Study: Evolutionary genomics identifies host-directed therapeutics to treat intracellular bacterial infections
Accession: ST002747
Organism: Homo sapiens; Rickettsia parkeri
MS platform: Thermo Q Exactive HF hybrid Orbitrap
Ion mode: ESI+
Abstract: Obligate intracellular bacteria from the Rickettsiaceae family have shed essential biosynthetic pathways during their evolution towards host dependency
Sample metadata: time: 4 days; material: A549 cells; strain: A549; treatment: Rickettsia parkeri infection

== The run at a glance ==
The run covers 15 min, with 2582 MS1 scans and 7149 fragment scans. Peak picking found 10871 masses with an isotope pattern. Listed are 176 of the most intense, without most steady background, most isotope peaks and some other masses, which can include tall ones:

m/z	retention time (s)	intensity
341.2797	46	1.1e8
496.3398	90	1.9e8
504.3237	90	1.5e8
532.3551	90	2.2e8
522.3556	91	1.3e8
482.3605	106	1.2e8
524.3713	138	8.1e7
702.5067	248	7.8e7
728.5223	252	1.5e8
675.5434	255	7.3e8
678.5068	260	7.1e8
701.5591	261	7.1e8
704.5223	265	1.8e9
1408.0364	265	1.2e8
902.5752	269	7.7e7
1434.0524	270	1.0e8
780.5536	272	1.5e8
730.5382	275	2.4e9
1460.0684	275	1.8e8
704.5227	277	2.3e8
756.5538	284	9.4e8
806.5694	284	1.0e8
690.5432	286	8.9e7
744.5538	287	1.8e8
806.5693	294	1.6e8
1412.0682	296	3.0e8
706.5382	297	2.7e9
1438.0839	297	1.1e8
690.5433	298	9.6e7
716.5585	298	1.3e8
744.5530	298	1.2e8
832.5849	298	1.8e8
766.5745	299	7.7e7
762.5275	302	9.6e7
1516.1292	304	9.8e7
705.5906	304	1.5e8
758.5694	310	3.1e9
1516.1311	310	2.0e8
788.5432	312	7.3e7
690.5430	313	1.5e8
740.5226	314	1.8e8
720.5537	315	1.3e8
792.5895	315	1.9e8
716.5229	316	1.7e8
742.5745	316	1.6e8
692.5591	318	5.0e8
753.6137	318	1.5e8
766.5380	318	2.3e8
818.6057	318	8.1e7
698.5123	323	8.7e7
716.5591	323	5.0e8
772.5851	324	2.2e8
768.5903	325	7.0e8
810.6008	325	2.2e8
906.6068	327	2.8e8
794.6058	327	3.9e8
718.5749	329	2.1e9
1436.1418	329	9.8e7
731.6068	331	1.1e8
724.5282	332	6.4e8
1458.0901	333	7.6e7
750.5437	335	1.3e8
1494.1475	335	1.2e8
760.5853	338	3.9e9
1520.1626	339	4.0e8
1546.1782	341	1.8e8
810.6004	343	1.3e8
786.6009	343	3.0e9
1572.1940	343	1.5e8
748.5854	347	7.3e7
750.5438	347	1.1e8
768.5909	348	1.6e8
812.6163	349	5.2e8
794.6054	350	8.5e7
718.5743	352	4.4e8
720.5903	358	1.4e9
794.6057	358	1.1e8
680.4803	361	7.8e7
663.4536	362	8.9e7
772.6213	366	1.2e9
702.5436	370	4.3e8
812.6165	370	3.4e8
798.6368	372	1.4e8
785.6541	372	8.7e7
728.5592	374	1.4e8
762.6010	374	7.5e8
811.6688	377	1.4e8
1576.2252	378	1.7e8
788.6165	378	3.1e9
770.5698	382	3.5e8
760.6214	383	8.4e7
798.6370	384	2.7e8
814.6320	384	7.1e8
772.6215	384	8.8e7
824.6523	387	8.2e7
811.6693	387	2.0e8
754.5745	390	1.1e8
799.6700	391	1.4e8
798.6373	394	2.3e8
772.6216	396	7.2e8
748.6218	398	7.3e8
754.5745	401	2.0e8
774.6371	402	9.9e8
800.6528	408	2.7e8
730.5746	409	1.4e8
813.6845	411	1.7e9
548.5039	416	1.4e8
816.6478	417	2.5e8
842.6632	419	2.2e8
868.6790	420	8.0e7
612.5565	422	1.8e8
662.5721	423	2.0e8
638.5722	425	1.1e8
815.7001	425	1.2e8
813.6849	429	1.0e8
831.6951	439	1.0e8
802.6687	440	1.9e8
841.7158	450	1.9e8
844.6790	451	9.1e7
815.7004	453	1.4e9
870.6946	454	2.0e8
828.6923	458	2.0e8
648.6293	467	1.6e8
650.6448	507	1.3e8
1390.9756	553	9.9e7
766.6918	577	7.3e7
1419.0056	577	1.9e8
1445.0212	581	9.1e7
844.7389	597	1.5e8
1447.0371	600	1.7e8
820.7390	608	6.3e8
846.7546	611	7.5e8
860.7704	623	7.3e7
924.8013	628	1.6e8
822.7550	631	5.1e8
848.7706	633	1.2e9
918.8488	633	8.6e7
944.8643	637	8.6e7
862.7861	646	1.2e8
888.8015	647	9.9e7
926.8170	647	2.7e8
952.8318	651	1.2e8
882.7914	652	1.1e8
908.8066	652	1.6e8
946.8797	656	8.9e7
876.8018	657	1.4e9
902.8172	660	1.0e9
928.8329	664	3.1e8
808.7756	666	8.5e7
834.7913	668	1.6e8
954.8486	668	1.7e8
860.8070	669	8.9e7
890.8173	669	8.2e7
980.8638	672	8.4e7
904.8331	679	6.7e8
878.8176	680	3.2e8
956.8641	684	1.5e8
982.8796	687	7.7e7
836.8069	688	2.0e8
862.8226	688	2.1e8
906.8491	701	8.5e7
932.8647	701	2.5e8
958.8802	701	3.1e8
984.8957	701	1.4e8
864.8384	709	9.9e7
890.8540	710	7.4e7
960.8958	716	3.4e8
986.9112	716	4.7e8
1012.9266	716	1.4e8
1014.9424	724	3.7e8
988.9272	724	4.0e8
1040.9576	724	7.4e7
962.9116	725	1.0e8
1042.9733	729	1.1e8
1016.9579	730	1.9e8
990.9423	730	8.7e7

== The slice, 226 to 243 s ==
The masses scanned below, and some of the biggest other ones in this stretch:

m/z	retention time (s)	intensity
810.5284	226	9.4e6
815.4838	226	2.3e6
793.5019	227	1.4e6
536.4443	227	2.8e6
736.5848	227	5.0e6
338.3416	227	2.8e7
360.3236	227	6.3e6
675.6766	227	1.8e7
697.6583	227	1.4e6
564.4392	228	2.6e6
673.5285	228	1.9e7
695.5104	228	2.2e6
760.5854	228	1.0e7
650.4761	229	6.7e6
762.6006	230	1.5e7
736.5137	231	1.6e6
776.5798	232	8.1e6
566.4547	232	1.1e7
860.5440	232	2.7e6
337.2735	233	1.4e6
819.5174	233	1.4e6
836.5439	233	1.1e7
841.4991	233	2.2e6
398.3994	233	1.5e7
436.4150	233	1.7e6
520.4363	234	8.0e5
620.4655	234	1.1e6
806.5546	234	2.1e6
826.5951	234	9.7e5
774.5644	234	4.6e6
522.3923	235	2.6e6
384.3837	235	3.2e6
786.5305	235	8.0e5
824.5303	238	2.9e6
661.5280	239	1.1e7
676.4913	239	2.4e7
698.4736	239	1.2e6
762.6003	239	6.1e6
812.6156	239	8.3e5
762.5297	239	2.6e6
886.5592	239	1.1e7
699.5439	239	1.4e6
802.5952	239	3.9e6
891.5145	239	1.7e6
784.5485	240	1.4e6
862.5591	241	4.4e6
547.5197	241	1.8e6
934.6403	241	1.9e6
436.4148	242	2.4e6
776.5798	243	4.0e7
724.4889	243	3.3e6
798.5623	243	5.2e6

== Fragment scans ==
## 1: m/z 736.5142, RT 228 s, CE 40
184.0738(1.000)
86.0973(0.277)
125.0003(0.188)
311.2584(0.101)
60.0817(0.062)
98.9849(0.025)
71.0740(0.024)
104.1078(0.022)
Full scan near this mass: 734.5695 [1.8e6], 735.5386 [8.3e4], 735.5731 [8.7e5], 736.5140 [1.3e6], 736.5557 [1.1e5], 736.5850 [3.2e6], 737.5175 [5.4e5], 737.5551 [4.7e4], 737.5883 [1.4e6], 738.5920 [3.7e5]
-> Tentatively the lipid PC 30:1;O2 (C38H74NO10P, [M+H]+). The spectrum may be mixed.
Peak formulas, by exact mass: m/z 60.0817 C3H10N+; m/z 86.0973 C5H12N+; m/z 125.0003 C2H6O4P+; m/z 184.0738 C5H15NO4P+

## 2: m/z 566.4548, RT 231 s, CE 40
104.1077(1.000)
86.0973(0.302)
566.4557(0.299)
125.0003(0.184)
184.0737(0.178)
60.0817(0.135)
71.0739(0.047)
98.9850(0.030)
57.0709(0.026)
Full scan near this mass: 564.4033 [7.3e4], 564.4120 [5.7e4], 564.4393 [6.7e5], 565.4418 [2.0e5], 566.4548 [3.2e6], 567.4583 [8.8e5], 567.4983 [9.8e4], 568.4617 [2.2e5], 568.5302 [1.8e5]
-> Ion formula C30H65NO6P+; adduct and structure open.
Peak formulas, by exact mass: m/z 60.0817 C3H10N+; m/z 86.0973 C5H12N+; m/z 104.1077 C5H14NO+; m/z 125.0003 C2H6O4P+; m/z 184.0737 C5H15NO4P+; m/z 566.4557 C30H65NO6P+ (precursor)

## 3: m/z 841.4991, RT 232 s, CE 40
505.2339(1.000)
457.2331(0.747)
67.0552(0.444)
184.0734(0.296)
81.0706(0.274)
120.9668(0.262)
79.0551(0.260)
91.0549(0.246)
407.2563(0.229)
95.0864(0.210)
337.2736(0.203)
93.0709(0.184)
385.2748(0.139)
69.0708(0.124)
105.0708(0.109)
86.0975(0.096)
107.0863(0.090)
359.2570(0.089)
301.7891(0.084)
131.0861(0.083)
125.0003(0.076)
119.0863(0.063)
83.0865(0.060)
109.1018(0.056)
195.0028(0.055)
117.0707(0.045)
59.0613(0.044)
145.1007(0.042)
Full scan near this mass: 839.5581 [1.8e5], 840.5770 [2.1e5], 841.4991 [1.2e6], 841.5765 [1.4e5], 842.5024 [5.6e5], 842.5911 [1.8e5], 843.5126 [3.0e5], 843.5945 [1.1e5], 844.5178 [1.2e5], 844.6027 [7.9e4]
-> Best ion formula, uncertain: C46H75NaO10P+.
Peak formulas, by exact mass: m/z 67.0552 C5H7+; m/z 69.0708 C5H9+; m/z 79.0551 C6H7+; m/z 81.0706 C6H9+; m/z 83.0865 C6H11+; m/z 91.0549 C7H7+; m/z 93.0709 C7H9+; m/z 95.0864 C7H11+; m/z 105.0708 C8H9+; m/z 107.0863 C8H11+; m/z 109.1018 C8H13+; m/z 117.0707 C9H9+; m/z 119.0863 C9H11+; m/z 131.0861 C10H11+; m/z 337.2736 C19H38NaO3+; m/z 359.2570 C21H36NaO3+; m/z 407.2563 C18H41NaO6P+

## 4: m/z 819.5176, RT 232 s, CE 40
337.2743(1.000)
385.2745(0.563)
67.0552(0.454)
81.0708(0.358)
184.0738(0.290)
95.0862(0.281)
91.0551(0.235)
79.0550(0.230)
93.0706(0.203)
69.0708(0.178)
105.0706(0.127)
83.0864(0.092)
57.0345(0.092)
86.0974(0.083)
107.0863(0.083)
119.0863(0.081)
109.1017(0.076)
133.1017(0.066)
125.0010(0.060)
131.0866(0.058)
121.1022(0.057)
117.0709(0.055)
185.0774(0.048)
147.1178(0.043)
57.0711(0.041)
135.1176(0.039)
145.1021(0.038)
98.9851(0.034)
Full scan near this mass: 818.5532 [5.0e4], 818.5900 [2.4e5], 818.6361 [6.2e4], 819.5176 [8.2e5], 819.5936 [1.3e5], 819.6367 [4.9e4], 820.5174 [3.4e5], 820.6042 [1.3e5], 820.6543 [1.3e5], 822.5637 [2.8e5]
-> Elutes with scan 3, and together they fit one molecule, C46H75O10P, as [M+Na]+ there and [M+H]+ here. So this ion is probably C46H76O10P+.
Peak formulas, by exact mass: m/z 57.0345 C3H5O+; m/z 57.0711 C4H9+; m/z 67.0552 C5H7+; m/z 69.0708 C5H9+; m/z 79.0550 C6H7+; m/z 81.0708 C6H9+; m/z 83.0864 C6H11+; m/z 91.0551 C7H7+; m/z 93.0706 C7H9+; m/z 95.0862 C7H11+; m/z 105.0706 C8H9+; m/z 107.0863 C8H11+; m/z 109.1017 C8H13+; m/z 117.0709 C9H9+; m/z 119.0863 C9H11+; m/z 121.1022 C9H13+; m/z 125.0010 C2H6O4P+; m/z 131.0866 C10H11+; m/z 133.1017 C10H13+; m/z 147.1178 C11H15+; m/z 385.2745 C18H42O6P+

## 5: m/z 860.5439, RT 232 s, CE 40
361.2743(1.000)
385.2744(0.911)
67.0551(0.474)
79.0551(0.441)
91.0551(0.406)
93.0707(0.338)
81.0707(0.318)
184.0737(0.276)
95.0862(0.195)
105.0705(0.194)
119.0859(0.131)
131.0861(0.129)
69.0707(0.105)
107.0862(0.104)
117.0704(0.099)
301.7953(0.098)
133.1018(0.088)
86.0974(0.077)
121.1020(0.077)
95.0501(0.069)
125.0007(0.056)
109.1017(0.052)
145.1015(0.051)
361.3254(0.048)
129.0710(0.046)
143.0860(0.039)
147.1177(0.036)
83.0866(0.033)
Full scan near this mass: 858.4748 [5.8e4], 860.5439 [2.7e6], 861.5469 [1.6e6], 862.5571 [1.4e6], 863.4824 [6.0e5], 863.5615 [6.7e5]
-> Ion formula C48H79NO10P+; adduct and structure open.
Peak formulas, by exact mass: m/z 67.0551 C5H7+; m/z 69.0707 C5H9+; m/z 79.0551 C6H7+; m/z 81.0707 C6H9+; m/z 86.0974 C5H12N+; m/z 91.0551 C7H7+; m/z 93.0707 C7H9+; m/z 95.0501 C6H7O+; m/z 95.0862 C7H11+; m/z 105.0705 C8H9+; m/z 107.0862 C8H11+; m/z 109.1017 C8H13+; m/z 117.0704 C9H9+; m/z 119.0859 C9H11+; m/z 121.1020 C9H13+; m/z 125.0007 C2H6O4P+; m/z 129.0710 C10H9+; m/z 131.0861 C10H11+; m/z 133.1018 C10H13+; m/z 145.1015 C11H13+; m/z 184.0737 C5H15NO4P+; m/z 385.2744 C18H42O6P+

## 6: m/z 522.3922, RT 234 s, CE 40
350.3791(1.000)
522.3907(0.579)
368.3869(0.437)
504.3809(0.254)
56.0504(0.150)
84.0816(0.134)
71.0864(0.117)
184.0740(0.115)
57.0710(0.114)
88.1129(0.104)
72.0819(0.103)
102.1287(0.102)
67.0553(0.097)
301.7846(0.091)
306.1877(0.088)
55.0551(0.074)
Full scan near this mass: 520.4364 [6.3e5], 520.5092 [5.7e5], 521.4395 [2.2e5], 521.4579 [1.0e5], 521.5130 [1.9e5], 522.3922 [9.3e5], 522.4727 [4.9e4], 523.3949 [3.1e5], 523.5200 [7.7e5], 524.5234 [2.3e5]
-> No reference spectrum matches. No formula scored well. Low-mass fragments fit 102.1287 C6H16N+, 88.1129 C5H14N+, 84.0816 C5H10N+, 71.0864 C5H11+.

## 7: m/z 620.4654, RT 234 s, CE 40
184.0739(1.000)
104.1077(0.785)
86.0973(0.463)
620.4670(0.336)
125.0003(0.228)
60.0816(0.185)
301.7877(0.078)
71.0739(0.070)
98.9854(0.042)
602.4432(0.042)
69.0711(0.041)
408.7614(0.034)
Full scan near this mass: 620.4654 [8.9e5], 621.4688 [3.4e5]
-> Likely formula C33H66NO7P ([M+H]+, ion C33H67NO7P+).
Peak formulas, by exact mass: m/z 60.0816 C3H10N+; m/z 69.0711 C5H9+; m/z 86.0973 C5H12N+; m/z 98.9854 H4O4P+; m/z 104.1077 C5H14NO+; m/z 125.0003 C2H6O4P+; m/z 184.0739 C5H15NO4P+; m/z 620.4670 C33H67NO7P+ (precursor)

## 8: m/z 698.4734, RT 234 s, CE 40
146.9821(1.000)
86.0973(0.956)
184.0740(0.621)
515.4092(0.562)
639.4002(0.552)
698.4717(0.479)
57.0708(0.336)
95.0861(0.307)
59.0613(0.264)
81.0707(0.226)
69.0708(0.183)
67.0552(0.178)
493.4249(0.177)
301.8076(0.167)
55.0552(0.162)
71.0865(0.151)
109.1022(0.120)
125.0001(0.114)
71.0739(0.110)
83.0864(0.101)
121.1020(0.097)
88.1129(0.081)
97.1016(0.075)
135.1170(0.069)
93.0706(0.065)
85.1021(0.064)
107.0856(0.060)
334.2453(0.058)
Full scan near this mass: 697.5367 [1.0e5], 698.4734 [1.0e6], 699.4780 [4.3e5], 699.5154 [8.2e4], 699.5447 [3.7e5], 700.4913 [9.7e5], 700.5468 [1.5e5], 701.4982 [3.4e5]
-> Likely formula C36H70NO8P ([M+Na]+, ion C36H70NNaO8P+).
Peak formulas, by exact mass: m/z 55.0552 C4H7+; m/z 57.0708 C4H9+; m/z 67.0552 C5H7+; m/z 69.0708 C5H9+; m/z 71.0865 C5H11+; m/z 81.0707 C6H9+; m/z 83.0864 C6H11+; m/z 85.1021 C6H13+; m/z 86.0973 C5H12N+; m/z 88.1129 C5H14N+; m/z 93.0706 C7H9+; m/z 95.0861 C7H11+; m/z 97.1016 C7H13+; m/z 107.0856 C8H11+; m/z 109.1022 C8H13+; m/z 121.1020 C9H13+; m/z 135.1170 C10H15+; m/z 146.9821 C2H5NaO4P+; m/z 493.4249 C29H58NaO4+; m/z 515.4092 C31H56NaO4+; m/z 698.4717 C36H70NNaO8P+ (precursor)

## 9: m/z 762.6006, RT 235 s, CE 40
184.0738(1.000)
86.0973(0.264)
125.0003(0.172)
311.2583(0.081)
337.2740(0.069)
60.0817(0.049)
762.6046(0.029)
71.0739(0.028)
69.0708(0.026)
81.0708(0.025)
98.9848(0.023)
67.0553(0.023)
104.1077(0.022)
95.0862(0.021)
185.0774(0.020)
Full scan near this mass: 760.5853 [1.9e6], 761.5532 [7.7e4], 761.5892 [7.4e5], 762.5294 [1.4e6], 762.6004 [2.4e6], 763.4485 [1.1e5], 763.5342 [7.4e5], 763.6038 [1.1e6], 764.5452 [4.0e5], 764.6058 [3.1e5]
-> Level 3: PC 34:0 | C42H84NO8P | [M+H]+.
Peak formulas, by exact mass: m/z 60.0817 C3H10N+; m/z 86.0973 C5H12N+; m/z 125.0003 C2H6O4P+; m/z 184.0738 C5H15NO4P+; m/z 762.6046 C42H85NO8P+ (precursor)

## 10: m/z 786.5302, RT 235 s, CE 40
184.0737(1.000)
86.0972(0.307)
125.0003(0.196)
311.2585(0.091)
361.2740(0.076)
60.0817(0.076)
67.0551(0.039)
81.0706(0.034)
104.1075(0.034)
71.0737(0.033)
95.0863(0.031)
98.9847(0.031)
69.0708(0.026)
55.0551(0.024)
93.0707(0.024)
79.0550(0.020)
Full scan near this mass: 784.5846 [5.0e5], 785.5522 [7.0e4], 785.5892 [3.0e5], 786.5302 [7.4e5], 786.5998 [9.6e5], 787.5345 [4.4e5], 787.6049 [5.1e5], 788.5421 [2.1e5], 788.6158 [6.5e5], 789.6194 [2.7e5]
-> Likely the lipid PC 34:4;O2 (C42H76NO10P, [M+H]+). The spectrum may be mixed.
Peak formulas, by exact mass: m/z 60.0817 C3H10N+; m/z 86.0972 C5H12N+; m/z 125.0003 C2H6O4P+; m/z 184.0737 C5H15NO4P+

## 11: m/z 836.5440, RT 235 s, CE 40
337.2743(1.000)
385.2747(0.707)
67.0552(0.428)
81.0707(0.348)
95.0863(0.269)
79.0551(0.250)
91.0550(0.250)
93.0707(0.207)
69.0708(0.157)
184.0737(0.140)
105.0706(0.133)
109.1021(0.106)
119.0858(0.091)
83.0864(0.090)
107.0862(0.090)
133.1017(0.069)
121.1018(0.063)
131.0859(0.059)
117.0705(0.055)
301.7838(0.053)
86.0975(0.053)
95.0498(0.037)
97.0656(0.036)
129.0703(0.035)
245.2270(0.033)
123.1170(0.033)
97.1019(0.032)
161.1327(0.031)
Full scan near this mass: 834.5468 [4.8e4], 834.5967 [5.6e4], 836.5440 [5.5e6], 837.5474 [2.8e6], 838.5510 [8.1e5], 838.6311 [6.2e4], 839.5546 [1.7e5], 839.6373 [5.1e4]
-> Comes out with scan 3, and together they fit one molecule, C46H75O10P, as [M+Na]+ there and [M+NH4]+ here. The ion is then C46H79NO10P+.
Peak formulas, by exact mass: m/z 67.0552 C5H7+; m/z 69.0708 C5H9+; m/z 79.0551 C6H7+; m/z 81.0707 C6H9+; m/z 83.0864 C6H11+; m/z 86.0975 C5H12N+; m/z 91.0550 C7H7+; m/z 93.0707 C7H9+; m/z 95.0863 C7H11+; m/z 105.0706 C8H9+; m/z 107.0862 C8H11+; m/z 109.1021 C8H13+; m/z 117.0705 C9H9+; m/z 119.0858 C9H11+; m/z 121.1018 C9H13+; m/z 131.0859 C10H11+; m/z 133.1017 C10H13+; m/z 184.0737 C5H15NO4P+; m/z 385.2747 C18H42O6P+

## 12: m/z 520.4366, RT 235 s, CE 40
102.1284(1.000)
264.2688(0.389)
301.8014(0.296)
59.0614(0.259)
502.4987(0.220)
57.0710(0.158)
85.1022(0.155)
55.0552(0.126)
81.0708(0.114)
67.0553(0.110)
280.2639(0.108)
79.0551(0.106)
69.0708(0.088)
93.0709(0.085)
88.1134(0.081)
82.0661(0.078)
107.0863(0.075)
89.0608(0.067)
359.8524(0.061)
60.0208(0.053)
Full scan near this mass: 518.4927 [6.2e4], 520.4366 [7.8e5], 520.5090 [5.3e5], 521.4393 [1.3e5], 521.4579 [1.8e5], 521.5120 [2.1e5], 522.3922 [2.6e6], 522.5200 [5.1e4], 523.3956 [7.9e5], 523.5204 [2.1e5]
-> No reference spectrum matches. No formula scored well. Low-mass fragments fit 107.0863 C8H11+, 102.1284 C6H16N+, 93.0709 C7H9+, 89.0608 C4H9O2+, 85.1022 C6H13+, 82.0661 C5H8N+, 81.0708 C6H9+, 79.0551 C6H7+, 69.0708 C5H9+.

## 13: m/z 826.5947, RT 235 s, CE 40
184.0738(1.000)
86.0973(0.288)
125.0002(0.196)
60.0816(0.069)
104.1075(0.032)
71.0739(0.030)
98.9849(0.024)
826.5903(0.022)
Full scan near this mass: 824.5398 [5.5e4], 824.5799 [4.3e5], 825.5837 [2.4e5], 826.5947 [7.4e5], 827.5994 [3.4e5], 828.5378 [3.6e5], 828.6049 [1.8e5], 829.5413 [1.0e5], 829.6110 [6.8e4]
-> Likely formula C46H84NO9P ([M+H]+, ion C46H85NO9P+).
Peak formulas, by exact mass: m/z 60.0816 C3H10N+; m/z 86.0973 C5H12N+; m/z 125.0002 C2H6O4P+; m/z 184.0738 C5H15NO4P+

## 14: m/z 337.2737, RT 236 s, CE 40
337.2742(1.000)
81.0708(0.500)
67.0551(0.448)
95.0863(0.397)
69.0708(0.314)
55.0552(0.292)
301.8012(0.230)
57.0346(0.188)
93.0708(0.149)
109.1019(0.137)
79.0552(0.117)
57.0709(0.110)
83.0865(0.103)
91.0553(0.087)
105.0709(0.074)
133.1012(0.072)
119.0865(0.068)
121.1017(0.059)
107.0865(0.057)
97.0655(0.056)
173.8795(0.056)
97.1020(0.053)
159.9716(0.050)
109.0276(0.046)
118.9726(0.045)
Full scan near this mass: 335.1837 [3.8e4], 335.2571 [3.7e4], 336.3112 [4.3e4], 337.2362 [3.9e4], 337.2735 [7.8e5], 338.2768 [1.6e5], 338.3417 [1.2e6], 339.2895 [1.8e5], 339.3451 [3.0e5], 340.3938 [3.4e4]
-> Comes out with scan 3, whose fragments include this mass, so it may be a piece formed before the scan. Going by this scan only: Tentatively the lipid MG 18:2 (C21H38O4, [M+H-H2O]+).
Peak formulas, by exact mass: m/z 55.0552 C4H7+; m/z 57.0346 C3H5O+; m/z 57.0709 C4H9+; m/z 67.0551 C5H7+; m/z 69.0708 C5H9+; m/z 79.0552 C6H7+; m/z 81.0708 C6H9+; m/z 83.0865 C6H11+; m/z 91.0553 C7H7+; m/z 93.0708 C7H9+; m/z 95.0863 C7H11+; m/z 97.0655 C6H9O+; m/z 97.1020 C7H13+; m/z 105.0709 C8H9+; m/z 107.0865 C8H11+; m/z 109.1019 C8H13+; m/z 119.0865 C9H11+; m/z 121.1017 C9H13+; m/z 133.1012 C10H13+; m/z 337.2742 C21H37O3+ (precursor)

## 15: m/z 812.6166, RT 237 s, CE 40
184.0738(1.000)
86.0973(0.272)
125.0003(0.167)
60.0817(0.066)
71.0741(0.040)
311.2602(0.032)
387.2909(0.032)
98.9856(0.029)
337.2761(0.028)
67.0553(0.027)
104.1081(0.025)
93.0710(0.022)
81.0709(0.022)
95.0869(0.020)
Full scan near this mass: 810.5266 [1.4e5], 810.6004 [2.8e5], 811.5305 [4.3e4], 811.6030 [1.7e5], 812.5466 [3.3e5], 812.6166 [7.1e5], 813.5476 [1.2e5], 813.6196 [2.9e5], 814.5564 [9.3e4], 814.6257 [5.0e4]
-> phosphatidylcholine; PC 38:3; C46H86NO8P; [M+H]+. Only the total of carbons and double bonds is known.
Peak formulas, by exact mass: m/z 60.0817 C3H10N+; m/z 86.0973 C5H12N+; m/z 125.0003 C2H6O4P+; m/z 184.0738 C5H15NO4P+

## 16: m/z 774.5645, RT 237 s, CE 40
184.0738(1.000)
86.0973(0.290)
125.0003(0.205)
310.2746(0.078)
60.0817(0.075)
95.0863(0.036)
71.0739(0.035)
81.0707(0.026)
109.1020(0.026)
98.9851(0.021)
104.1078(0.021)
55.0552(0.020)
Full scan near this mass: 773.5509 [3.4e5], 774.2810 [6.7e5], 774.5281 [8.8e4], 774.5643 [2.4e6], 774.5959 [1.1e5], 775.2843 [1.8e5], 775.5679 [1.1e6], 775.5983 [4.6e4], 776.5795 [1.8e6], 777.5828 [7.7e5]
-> Ion formula C42H81NO9P+; adduct and structure open. Likely class: Glycerophospholipids.
Peak formulas, by exact mass: m/z 60.0817 C3H10N+; m/z 86.0973 C5H12N+; m/z 125.0003 C2H6O4P+; m/z 184.0738 C5H15NO4P+

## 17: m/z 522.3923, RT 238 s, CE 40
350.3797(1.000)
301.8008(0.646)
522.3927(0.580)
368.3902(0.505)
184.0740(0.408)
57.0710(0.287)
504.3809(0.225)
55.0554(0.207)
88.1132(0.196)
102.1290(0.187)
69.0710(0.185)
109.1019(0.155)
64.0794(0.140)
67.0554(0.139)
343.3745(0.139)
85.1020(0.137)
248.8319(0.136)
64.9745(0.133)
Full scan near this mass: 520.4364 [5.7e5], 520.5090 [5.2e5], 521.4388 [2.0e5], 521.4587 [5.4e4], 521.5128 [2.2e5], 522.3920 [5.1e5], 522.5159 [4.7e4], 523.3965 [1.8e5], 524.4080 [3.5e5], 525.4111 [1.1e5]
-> [M+H]+ of LPE O-22:1, C27H56NO6P.
Peak formulas, by exact mass: m/z 55.0554 C4H7+; m/z 57.0710 C4H9+; m/z 67.0554 C5H7+; m/z 69.0710 C5H9+; m/z 85.1020 C6H13+; m/z 88.1132 C5H14N+; m/z 102.1290 C6H16N+; m/z 109.1019 C8H13+; m/z 184.0740 C5H15NO4P+; m/z 350.3797 C24H48N+; m/z 368.3902 C24H50NO+; m/z 522.3927 C27H57NO6P+ (precursor)

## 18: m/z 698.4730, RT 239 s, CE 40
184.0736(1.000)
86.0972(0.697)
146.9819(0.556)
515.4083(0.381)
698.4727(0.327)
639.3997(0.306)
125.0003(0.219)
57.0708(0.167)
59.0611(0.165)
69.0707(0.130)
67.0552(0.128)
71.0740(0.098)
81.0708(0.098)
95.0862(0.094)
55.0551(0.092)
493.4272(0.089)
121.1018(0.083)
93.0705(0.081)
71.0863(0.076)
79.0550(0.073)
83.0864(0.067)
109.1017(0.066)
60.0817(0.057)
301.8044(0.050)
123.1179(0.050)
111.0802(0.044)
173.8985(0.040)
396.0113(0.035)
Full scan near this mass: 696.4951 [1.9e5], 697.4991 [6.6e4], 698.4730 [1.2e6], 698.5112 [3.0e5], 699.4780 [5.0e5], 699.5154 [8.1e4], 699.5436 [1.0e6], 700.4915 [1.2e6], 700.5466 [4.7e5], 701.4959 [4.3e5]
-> Ion formula C36H70NNaO8P+; adduct and structure open. Likely class: Glycerophospholipids.
Peak formulas, by exact mass: m/z 55.0551 C4H7+; m/z 57.0708 C4H9+; m/z 60.0817 C3H10N+; m/z 67.0552 C5H7+; m/z 69.0707 C5H9+; m/z 71.0863 C5H11+; m/z 79.0550 C6H7+; m/z 81.0708 C6H9+; m/z 83.0864 C6H11+; m/z 86.0972 C5H12N+; m/z 93.0705 C7H9+; m/z 95.0862 C7H11+; m/z 109.1017 C8H13+; m/z 111.0802 C7H11O+; m/z 121.1018 C9H13+; m/z 123.1179 C9H15+; m/z 146.9819 C2H5NaO4P+; m/z 698.4727 C36H70NNaO8P+ (precursor)

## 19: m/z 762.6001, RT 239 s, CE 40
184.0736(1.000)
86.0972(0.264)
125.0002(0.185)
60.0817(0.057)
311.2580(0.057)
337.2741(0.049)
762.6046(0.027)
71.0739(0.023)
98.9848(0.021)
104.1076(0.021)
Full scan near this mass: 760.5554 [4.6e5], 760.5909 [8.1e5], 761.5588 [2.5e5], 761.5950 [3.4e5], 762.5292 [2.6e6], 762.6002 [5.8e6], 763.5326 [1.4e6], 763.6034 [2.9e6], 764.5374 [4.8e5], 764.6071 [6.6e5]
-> Lipid: PC 34:0 (C42H84NO8P, [M+H]+).
Peak formulas, by exact mass: m/z 60.0817 C3H10N+; m/z 86.0972 C5H12N+; m/z 125.0002 C2H6O4P+; m/z 184.0736 C5H15NO4P+; m/z 762.6046 C42H85NO8P+ (precursor)

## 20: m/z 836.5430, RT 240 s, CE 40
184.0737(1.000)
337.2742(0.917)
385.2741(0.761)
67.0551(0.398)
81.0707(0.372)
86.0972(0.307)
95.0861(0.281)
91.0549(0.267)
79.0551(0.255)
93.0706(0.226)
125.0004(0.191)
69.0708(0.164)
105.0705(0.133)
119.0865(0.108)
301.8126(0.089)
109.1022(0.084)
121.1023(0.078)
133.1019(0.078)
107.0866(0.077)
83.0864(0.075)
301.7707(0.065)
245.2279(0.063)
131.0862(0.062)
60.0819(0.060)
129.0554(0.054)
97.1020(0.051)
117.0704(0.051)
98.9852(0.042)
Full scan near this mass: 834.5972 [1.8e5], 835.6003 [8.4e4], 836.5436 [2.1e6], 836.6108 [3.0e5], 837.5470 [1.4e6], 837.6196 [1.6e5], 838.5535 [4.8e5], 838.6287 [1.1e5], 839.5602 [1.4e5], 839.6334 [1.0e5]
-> Appears at about the same time as scan 3, and the two masses fit one molecule, C46H75O10P, as [M+Na]+ there and [M+NH4]+ here. The ion is then C46H79NO10P+.
Peak formulas, by exact mass: m/z 60.0819 C3H10N+; m/z 67.0551 C5H7+; m/z 69.0708 C5H9+; m/z 79.0551 C6H7+; m/z 81.0707 C6H9+; m/z 83.0864 C6H11+; m/z 86.0972 C5H12N+; m/z 91.0549 C7H7+; m/z 93.0706 C7H9+; m/z 95.0861 C7H11+; m/z 97.1020 C7H13+; m/z 98.9852 H4O4P+; m/z 105.0705 C8H9+; m/z 107.0866 C8H11+; m/z 109.1022 C8H13+; m/z 117.0704 C9H9+; m/z 119.0865 C9H11+; m/z 121.1023 C9H13+; m/z 125.0004 C2H6O4P+; m/z 129.0554 C6H9O3+; m/z 131.0862 C10H11+; m/z 133.1019 C10H13+; m/z 184.0737 C5H15NO4P+; m/z 245.2279 C18H29+; m/z 385.2741 C18H42O6P+

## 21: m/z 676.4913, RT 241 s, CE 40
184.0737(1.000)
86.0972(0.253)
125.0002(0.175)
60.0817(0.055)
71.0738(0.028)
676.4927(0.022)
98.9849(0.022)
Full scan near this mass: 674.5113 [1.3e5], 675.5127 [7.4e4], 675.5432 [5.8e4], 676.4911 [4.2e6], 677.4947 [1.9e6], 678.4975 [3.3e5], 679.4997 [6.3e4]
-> Comes out with scan 8, and the two masses fit one molecule, C36H70NO8P, as [M+Na]+ there and [M+H]+ here. phosphatidylcholine; PC 28:1; C36H70NO8P; [M+H]+. Sum composition; the individual chains are not resolved.
Peak formulas, by exact mass: m/z 60.0817 C3H10N+; m/z 86.0972 C5H12N+; m/z 125.0002 C2H6O4P+; m/z 184.0737 C5H15NO4P+; m/z 676.4927 C36H71NO8P+ (precursor)

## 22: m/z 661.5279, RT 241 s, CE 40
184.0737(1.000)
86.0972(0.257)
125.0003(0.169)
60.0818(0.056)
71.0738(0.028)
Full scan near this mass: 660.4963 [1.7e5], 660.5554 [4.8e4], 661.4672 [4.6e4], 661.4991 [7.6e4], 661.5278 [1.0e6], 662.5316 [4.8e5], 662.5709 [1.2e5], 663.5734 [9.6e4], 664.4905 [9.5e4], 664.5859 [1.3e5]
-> Level 3: SM 31:1;O2 | C36H73N2O6P | [M+H]+. Only the total of carbons and double bonds is known.
Peak formulas, by exact mass: m/z 60.0818 C3H10N+; m/z 86.0972 C5H12N+; m/z 125.0003 C2H6O4P+; m/z 184.0737 C5H15NO4P+

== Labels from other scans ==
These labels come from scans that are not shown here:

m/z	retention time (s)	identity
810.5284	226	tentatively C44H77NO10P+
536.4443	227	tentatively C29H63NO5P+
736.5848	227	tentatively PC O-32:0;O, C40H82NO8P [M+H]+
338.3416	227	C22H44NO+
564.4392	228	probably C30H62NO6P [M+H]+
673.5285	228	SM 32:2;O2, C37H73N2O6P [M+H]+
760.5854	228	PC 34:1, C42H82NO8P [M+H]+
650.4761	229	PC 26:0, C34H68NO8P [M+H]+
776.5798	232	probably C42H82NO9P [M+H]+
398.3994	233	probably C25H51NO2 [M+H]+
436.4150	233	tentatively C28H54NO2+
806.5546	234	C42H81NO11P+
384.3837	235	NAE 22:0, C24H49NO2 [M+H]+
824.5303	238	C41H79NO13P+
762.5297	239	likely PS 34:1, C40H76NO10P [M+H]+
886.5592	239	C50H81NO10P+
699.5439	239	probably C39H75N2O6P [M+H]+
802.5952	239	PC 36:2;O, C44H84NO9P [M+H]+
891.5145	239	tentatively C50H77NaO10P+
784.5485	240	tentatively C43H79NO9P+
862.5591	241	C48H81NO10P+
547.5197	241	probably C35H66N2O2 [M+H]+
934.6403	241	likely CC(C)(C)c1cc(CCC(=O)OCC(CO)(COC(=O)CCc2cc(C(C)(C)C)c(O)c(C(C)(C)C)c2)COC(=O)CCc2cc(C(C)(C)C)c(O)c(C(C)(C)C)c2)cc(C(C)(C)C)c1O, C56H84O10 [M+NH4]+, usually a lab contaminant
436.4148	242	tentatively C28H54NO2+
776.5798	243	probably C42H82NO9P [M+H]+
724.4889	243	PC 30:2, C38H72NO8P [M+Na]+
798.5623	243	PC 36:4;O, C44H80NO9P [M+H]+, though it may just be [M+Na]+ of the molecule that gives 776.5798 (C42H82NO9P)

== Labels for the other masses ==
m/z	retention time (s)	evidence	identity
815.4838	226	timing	probably [M+Na]+ of the molecule that gives 810.5284 (tentatively C44H73O10P)
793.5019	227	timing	probably [M+H]+ of the molecule that gives 810.5284 (tentatively C44H73O10P)
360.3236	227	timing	probably [M+Na]+ of the molecule that gives 338.3416 (C22H43NO)
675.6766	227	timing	probably [2M+H]+ of the molecule that gives 338.3416 (C22H43NO)
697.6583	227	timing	probably [2M+Na]+ of the molecule that gives 338.3416 (C22H43NO)
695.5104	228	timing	probably [M+Na]+ of the molecule that gives 673.5285 (SM 32:2;O2)
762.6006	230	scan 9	PC 34:0, C42H84NO8P [M+H]+
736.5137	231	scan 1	tentatively PC 30:1;O2, C38H74NO10P [M+H]+ (the spectrum may be mixed)
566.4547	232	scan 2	C30H65NO6P+
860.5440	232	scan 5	C48H79NO10P+
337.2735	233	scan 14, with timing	tentatively MG 18:2, C21H38O4 [M+H-H2O]+, though it may just be an in-source fragment of the molecule that gives 841.4991 (tentatively C46H75O10P)
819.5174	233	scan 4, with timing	probably [M+H]+ of the molecule that gives 841.4991 (tentatively C46H75O10P)
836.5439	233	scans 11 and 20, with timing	probably [M+NH4]+ of the molecule that gives 841.4991 (tentatively C46H75O10P)
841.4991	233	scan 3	tentatively C46H75NaO10P+, which with 819.5174 and 836.5439 fits [M+Na]+ of C46H75O10P
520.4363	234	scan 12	unlabelled
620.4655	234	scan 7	probably C33H66NO7P [M+H]+
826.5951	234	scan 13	probably C46H84NO9P [M+H]+
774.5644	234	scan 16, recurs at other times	C42H81NO9P+ (perhaps background, or a peak's tail)
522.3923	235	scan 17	LPE O-22:1, C27H56NO6P [M+H]+
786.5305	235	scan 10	likely PC 34:4;O2, C42H76NO10P [M+H]+ (the spectrum may be mixed)
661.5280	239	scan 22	SM 31:1;O2, C36H73N2O6P [M+H]+
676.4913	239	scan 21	PC 28:1, C36H70NO8P [M+H]+
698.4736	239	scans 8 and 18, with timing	probably [M+Na]+ of the molecule that gives 676.4913 (PC 28:1)
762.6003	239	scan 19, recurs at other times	PC 34:0, C42H84NO8P [M+H]+ (perhaps background, or a peak's tail)
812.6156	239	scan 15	PC 38:3, C46H86NO8P [M+H]+

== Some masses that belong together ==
- At 226 s, 3 masses probably come from one molecule, C44H73O10P: 810.5284 [M+NH4]+, 793.5019 [M+H]+ and 815.4838 [M+Na]+.
- At 227 s, 4 masses probably come from one molecule, C22H43NO: 338.3416 [M+H]+, 360.3236 [M+Na]+, 675.6766 [2M+H]+ and 697.6583 [2M+Na]+.
- At 228 s, 2 masses probably come from one molecule, SM 32:2;O2 (C37H73N2O6P): 673.5285 [M+H]+ and 695.5104 [M+Na]+.
- At 233 s, 3 masses probably come from one molecule, C46H75O10P: 841.4991 [M+Na]+, 819.5174 [M+H]+ and 836.5439 [M+NH4]+.
- At 239 s, 2 masses probably come from one molecule, PC 28:1 (C36H70NO8P): 676.4913 [M+H]+ and 698.4736 [M+Na]+.